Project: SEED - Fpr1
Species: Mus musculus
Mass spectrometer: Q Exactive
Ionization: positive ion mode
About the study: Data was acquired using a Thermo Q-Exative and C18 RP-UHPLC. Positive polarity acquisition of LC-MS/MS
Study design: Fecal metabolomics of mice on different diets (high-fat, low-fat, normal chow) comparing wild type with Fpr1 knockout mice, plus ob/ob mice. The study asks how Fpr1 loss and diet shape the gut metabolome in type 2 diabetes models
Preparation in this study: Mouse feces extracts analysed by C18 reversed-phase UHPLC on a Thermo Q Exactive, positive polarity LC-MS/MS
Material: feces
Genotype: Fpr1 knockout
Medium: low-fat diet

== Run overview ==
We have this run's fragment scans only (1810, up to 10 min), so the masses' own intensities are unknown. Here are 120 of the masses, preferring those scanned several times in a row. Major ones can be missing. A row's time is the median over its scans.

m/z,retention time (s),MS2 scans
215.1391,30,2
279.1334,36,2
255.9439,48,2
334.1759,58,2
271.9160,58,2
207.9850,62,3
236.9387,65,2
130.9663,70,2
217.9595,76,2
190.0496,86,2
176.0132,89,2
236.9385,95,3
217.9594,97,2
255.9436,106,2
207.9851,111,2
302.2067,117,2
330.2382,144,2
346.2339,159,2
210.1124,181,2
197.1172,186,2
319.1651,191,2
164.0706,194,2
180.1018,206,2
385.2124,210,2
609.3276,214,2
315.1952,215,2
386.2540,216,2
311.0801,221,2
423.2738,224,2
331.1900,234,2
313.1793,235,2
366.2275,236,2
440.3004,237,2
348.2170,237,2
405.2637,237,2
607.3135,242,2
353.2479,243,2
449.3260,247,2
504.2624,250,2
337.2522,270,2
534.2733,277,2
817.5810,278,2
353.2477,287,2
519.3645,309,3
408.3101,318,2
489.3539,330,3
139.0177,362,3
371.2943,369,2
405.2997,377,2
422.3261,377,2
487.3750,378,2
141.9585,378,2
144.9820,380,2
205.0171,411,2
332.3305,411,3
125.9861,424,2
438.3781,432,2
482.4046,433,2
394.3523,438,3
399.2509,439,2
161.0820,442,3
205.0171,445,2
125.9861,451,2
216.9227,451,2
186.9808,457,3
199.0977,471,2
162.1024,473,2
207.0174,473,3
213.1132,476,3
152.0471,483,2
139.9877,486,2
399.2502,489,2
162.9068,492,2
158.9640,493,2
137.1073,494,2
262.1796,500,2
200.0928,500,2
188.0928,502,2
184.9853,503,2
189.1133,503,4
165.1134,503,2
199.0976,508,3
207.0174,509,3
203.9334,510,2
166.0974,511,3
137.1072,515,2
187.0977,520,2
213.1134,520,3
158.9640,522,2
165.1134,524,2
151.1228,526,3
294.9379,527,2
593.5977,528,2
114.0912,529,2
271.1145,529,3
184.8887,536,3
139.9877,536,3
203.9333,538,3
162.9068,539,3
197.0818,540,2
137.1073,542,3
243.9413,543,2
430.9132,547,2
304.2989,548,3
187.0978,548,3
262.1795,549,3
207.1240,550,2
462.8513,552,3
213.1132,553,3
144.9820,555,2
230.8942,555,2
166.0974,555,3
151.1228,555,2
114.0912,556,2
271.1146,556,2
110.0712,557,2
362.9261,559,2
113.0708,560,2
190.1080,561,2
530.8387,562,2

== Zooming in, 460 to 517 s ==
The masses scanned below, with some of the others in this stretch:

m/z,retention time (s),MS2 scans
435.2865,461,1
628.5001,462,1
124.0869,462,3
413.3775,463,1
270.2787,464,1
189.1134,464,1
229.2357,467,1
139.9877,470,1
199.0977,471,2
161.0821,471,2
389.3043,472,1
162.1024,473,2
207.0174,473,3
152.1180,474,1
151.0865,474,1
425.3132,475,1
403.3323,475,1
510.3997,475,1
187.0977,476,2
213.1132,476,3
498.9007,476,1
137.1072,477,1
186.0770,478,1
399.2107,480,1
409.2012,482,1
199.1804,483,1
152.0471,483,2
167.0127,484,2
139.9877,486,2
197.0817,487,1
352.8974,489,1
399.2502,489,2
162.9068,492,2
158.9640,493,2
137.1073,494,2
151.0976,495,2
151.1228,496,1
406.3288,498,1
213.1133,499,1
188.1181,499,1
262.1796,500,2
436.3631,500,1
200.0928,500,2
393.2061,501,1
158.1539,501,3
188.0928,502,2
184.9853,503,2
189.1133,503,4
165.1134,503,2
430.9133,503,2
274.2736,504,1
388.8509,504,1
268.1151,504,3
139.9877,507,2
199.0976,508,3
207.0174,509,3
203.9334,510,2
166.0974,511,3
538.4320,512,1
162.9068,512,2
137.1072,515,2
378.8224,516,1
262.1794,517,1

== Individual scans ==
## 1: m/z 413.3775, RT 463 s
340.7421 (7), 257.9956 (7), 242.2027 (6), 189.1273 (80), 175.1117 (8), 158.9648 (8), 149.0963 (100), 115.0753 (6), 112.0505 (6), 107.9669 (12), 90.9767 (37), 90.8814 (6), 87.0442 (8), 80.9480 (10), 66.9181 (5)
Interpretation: The ion is C29H49O+. Estimated probability 0.99. Likely class: Prenol lipids.
Peak formulas, by exact mass:
  189.1273 C13H17O+
  175.1117 C12H15O+
  149.0963 C10H13O+

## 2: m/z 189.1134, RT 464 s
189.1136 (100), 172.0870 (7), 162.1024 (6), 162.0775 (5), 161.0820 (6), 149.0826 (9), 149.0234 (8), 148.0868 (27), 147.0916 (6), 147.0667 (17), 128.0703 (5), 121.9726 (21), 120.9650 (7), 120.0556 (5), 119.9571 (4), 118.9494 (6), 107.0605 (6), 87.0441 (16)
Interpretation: Best ion formula, uncertain: C10H13N4+. Estimated probability 0.84.
Peak formulas, by exact mass:
  189.1136 C10H13N4+ precursor
  172.0870 C10H10N3+ (NH3 lost)
  162.1024 C9H12N3+ (HCN lost)
  161.0820 C8H9N4+ (C2H4 lost)
  149.0826 C7H9N4+ (C3H4 lost)
  148.0868 C8H10N3+ (C2H3N lost)
  147.0916 C9H11N2+ (CH2N2 lost)
  147.0667 C7H7N4+ (C3H6 lost)
  120.0556 C6H6N3+ (C4H7N lost)
  107.0605 C6H7N2+ (C4H6N2 lost)

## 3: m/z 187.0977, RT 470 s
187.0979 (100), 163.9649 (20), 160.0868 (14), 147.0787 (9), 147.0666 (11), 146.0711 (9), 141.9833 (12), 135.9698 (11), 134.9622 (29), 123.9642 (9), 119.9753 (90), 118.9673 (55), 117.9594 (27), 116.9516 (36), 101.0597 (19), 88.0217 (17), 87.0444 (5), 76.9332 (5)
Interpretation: Likely inorganic or metal-containing ion. A better scan would help confirm this. Estimated probability 0.78.

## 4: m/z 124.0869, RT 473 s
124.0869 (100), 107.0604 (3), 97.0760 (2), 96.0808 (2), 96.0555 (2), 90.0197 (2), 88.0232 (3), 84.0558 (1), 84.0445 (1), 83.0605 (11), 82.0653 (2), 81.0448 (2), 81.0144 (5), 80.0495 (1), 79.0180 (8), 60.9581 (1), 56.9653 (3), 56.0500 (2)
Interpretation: The ion is C6H10N3+. Estimated probability 0.97. Likely class: Diazines.
Peak formulas, by exact mass:
  124.0869 C6H10N3+ precursor
  107.0604 C6H7N2+ (NH3 lost)
  97.0760 C5H9N2+ (HCN lost)
  96.0555 C4H6N3+ (C2H4 lost)
  84.0558 C3H6N3+ (C3H4 lost)
  83.0605 C4H7N2+ (C2H3N lost)
  82.0653 C5H8N+ (CH2N2 lost)
  81.0448 C4H5N2+ (C2H5N lost)
  80.0495 C5H6N+ (CH4N2 lost)
  56.0500 C3H6N+ (C3H4N2 lost)

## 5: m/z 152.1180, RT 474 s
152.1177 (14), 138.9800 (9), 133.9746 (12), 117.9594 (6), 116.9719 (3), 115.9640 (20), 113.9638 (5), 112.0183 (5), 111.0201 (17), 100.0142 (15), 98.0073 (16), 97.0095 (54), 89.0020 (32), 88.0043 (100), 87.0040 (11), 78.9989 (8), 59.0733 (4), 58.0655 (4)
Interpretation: Best ion formula, uncertain: C8H14N3+. This spectrum alone may not be enough to confirm it. Much of the strong signal is not assigned to this ion.

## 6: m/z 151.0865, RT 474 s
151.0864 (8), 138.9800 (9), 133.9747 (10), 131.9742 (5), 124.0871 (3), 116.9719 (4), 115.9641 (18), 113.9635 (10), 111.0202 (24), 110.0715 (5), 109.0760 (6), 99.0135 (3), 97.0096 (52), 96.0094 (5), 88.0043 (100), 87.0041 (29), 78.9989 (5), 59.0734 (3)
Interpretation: Best ion formula, uncertain: C8H11N2O+.

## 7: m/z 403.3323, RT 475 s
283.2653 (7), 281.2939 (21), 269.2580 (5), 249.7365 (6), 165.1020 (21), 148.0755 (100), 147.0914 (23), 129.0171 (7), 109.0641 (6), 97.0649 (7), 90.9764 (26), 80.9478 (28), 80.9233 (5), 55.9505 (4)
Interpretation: C25H43N2O2+; most likely C25H42N2O2 as [M+H]+. No structure assigned. Estimated probability 0.94.
Peak formulas, by exact mass:
  269.2580 C16H33N2O+
  165.1020 C9H13N2O+
  148.0755 C9H10NO+
  147.0914 C9H11N2+
  109.0641 C7H9O+
  97.0649 C6H9O+

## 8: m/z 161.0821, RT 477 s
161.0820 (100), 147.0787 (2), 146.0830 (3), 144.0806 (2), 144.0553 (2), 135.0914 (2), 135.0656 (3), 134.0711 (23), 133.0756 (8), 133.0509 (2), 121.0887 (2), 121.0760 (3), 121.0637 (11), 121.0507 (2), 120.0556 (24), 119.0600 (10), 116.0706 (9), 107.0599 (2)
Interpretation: The ion is C8H9N4+. Estimated probability 1.00.
Peak formulas, by exact mass:
  161.0820 C8H9N4+ precursor
  144.0553 C8H6N3+ (NH3 lost)
  135.0656 C6H7N4+ (C2H2 lost)
  134.0711 C7H8N3+ (HCN lost)
  133.0509 C6H5N4+ (C2H4 lost)
  121.0760 C7H9N2+ (CN2 lost)
  121.0637 C6H7N3+•
  121.0507 C5H5N4+ (C3H4 lost)
  120.0556 C6H6N3+ (C2H3N lost)
  119.0600 C7H7N2+ (CH2N2 lost)
  107.0599 C6H7N2+ (C2H2N2 lost)

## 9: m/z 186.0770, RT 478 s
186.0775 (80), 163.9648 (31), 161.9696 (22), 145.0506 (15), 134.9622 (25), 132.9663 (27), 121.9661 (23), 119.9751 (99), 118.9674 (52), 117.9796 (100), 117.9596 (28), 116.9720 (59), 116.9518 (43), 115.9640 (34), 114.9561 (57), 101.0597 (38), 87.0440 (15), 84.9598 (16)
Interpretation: Likely inorganic or metal-containing ion. Estimated probability 0.80.

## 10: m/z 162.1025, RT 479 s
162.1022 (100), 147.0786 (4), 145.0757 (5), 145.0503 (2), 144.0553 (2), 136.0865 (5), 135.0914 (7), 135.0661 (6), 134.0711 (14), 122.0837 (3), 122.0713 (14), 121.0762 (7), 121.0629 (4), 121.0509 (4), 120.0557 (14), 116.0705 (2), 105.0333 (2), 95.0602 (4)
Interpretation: The ion is C9H12N3+. Estimated probability 0.98.
Peak formulas, by exact mass:
  162.1022 C9H12N3+ precursor
  147.0786 C8H9N3+•
  145.0757 C9H9N2+ (NH3 lost)
  136.0865 C7H10N3+ (C2H2 lost)
  135.0914 C8H11N2+ (HCN lost)
  134.0711 C7H8N3+ (C2H4 lost)
  122.0837 C7H10N2+•
  122.0713 C6H8N3+ (C3H4 lost)
  121.0762 C7H9N2+ (C2H3N lost)
  121.0629 C6H7N3+•
  120.0557 C6H6N3+ (C3H6 lost)
  95.0602 C5H7N2+ (C4H5N lost)

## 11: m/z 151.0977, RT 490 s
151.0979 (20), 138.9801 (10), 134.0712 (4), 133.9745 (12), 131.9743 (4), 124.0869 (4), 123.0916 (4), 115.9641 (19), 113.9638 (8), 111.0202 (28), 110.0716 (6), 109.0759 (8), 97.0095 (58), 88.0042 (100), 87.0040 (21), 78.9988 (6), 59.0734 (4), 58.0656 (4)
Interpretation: Best ion formula, uncertain: C7H11N4+. This spectrum alone may not be enough to confirm it. Much of the strong signal is not assigned to this ion.

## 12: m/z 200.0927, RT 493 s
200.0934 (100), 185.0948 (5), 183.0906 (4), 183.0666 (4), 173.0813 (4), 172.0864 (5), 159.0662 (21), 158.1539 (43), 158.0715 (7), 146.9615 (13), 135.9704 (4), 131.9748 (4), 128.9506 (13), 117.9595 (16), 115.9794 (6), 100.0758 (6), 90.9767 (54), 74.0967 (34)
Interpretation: Best ion formula, uncertain: C10H10N5+. This spectrum alone may not be enough to confirm it.

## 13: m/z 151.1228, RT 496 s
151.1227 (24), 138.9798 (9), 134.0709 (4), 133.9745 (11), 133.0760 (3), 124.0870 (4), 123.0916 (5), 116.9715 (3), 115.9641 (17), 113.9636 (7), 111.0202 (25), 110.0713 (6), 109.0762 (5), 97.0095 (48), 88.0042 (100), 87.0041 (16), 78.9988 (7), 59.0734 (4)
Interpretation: Best ion formula, uncertain: C9H15N2+. This spectrum alone may not be enough to confirm it. Much of the strong signal is not assigned to this ion.

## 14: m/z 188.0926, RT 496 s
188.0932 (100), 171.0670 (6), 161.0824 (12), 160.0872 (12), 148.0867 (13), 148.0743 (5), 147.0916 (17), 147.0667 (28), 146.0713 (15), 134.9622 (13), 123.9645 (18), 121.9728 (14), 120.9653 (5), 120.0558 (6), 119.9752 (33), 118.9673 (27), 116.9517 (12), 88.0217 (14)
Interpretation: Best ion formula, uncertain: C9H10N5+. This spectrum alone may not be enough to confirm it.

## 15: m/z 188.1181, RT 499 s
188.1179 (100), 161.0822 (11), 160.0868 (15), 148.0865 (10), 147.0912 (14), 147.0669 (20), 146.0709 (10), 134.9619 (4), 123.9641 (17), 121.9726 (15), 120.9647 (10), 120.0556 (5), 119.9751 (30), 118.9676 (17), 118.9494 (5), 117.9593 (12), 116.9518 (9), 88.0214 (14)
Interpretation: Mass differences fit C2H4 to 160.0868, C3H6 to 146.0709, C5H8 to 120.0556. Small ions: 160.0868 C9H10N3+, 148.0865 C8H10N3+, 147.0912 C9H11N2+, 146.0709 C8H8N3+, 120.0556 C6H6N3+.

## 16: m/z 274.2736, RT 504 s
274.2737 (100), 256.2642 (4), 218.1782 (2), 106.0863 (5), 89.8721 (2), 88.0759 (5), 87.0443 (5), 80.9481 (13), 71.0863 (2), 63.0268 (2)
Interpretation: The ion is C16H36NO2+. Estimated probability 0.91.
Peak formulas, by exact mass:
  274.2737 C16H36NO2+ precursor
  256.2642 C16H34NO+ (H2O lost)
  106.0863 C4H12NO2+
  88.0759 C4H10NO+
  87.0443 C4H7O2+
  71.0863 C5H11+

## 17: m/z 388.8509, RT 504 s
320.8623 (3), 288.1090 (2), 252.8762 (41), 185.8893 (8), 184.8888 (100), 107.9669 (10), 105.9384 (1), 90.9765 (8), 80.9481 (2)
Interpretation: Likely inorganic or metal-containing ion. Estimated probability 0.80.

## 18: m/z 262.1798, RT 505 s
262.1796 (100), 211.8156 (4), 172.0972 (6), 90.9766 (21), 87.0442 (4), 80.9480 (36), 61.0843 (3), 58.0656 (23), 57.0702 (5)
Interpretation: The ion is C16H24NO2+. A better scan would help confirm this.

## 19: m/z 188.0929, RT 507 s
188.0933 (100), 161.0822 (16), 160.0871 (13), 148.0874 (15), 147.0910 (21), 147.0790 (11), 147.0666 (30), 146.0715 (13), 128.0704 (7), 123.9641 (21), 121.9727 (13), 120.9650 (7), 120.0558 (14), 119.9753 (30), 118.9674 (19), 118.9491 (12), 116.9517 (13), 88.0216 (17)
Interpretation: Best ion formula, uncertain: C9H10N5+. This spectrum alone may not be enough to confirm it.

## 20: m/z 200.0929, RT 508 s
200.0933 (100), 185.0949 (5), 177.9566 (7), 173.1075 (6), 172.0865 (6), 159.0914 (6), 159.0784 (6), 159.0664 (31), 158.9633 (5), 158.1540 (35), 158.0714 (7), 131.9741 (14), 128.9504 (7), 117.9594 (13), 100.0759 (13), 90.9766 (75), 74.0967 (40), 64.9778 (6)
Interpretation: Small ions: 172.0865 C10H10N3+, 159.0914 C10H11N2+, 159.0664 C8H7N4+, 158.0714 C9H8N3+, 100.0759 C5H10NO+, 74.0967 C4H12N+.

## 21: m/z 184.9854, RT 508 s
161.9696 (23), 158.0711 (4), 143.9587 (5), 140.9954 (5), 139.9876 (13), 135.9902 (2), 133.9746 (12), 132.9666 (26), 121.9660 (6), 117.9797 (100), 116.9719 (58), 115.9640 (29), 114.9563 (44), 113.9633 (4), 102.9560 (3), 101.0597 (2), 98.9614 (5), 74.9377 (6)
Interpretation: Likely inorganic or metal-containing ion. Estimated probability 0.80.

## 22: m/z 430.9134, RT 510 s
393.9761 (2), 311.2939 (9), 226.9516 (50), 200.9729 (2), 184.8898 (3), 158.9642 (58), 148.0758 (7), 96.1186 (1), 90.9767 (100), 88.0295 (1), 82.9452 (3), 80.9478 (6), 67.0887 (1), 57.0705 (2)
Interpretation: Likely salt cluster ion. Estimated probability 0.84.

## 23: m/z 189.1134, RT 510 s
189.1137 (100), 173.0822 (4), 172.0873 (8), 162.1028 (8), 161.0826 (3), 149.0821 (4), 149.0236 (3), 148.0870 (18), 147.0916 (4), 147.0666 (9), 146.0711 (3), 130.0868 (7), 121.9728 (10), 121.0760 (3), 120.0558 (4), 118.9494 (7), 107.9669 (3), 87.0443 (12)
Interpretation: Best ion formula, uncertain: C10H13N4+. Estimated probability 0.80.
Peak formulas, by exact mass:
  189.1137 C10H13N4+ precursor
  173.0822 C9H9N4+ (CH4 lost)
  172.0873 C10H10N3+ (NH3 lost)
  162.1028 C9H12N3+ (HCN lost)
  161.0826 C8H9N4+ (C2H4 lost)
  149.0821 C7H9N4+ (C3H4 lost)
  148.0870 C8H10N3+ (C2H3N lost)
  147.0916 C9H11N2+ (CH2N2 lost)
  147.0666 C7H7N4+ (C3H6 lost)
  146.0711 C8H8N3+ (C2H5N lost)
  121.0760 C7H9N2+ (C3H4N2 lost)
  120.0558 C6H6N3+ (C4H7N lost)

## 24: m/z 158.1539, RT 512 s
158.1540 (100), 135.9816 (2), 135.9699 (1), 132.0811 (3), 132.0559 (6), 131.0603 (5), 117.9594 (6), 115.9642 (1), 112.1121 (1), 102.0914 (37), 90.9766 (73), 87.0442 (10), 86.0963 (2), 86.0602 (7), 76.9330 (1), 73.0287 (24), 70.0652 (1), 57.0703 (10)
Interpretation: Best ion formula, uncertain: C9H20NO+.

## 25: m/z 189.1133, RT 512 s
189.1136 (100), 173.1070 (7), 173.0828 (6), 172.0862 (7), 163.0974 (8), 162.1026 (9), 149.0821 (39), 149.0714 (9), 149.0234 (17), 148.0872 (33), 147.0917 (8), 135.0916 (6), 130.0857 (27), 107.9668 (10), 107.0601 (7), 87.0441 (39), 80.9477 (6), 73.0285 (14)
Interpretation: Best ion formula, uncertain: C10H13N4+.

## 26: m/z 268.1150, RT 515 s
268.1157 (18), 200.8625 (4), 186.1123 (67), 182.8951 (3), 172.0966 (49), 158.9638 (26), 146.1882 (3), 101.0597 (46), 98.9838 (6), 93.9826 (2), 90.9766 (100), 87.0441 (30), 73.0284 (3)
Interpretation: Best ion formula, uncertain: C11H19NNaO5+. This ion alone may not settle the call. Estimated probability 0.73.
Peak formulas, by exact mass:
  268.1157 C11H19NNaO5+ precursor
  186.1123 C9H16NO3+ (C2H3NaO2 lost)
  172.0966 C8H14NO3+ (C3H5NaO2 lost)
  101.0597 C5H9O2+
  87.0441 C4H7O2+

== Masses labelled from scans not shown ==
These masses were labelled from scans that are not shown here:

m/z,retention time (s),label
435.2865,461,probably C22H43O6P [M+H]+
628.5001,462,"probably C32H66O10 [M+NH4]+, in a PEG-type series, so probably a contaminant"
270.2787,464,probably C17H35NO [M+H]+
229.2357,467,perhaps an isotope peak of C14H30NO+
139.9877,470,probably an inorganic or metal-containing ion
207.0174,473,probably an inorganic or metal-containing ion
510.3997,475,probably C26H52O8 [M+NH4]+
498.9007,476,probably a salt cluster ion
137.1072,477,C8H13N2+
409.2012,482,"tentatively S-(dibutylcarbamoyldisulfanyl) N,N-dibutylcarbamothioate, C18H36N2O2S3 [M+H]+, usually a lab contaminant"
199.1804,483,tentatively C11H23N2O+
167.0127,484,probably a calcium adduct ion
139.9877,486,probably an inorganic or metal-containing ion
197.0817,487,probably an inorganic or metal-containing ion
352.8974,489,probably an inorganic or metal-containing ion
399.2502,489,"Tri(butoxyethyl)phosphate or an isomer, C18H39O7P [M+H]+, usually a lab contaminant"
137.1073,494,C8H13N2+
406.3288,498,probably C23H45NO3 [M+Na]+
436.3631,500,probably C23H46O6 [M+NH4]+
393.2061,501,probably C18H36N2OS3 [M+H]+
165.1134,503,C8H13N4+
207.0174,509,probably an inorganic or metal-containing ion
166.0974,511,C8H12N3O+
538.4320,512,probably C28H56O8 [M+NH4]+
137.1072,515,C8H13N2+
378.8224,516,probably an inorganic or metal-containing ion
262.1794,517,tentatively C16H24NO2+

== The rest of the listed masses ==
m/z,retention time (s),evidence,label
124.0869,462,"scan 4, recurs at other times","C6H10N3+ (perhaps background, or a peak's tail)"
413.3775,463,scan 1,C29H49O+
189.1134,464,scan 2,tentatively C10H13N4+
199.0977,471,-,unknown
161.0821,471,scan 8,C8H9N4+
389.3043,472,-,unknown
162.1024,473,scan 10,C9H12N3+
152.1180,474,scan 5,tentatively C8H14N3+ (the spectrum may be mixed)
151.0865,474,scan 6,tentatively C8H11N2O+
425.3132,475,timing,probably [M+Na]+ of the molecule that gives 403.3323 (C25H42N2O2)
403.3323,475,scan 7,probably C25H42N2O2 [M+H]+
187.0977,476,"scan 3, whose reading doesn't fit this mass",unknown
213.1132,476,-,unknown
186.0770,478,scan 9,probably an inorganic or metal-containing ion
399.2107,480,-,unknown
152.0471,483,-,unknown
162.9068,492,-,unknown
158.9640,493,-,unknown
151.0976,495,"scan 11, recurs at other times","tentatively C7H11N4+ (the spectrum may be mixed) (perhaps background, or a peak's tail)"
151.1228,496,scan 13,tentatively C9H15N2+ (the spectrum may be mixed)
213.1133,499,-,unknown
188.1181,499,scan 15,unknown
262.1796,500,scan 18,probably C16H24NO2+
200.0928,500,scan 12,tentatively C10H10N5+
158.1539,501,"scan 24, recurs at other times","tentatively C9H20NO+ (perhaps background, or a peak's tail)"
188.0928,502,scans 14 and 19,tentatively C9H10N5+
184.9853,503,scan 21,probably an inorganic or metal-containing ion
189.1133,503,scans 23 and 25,tentatively C10H13N4+
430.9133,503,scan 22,probably a salt cluster ion
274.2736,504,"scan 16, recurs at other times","C16H36NO2+ (perhaps background, or a peak's tail)"
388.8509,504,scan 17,probably an inorganic or metal-containing ion
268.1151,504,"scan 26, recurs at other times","tentatively C11H19NNaO5+ (perhaps background, or a peak's tail)"
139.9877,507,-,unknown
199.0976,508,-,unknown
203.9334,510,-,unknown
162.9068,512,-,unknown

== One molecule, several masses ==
- At 475 s, 2 masses probably come from one molecule, C25H42N2O2: 403.3323 [M+H]+ and 425.3132 [M+Na]+.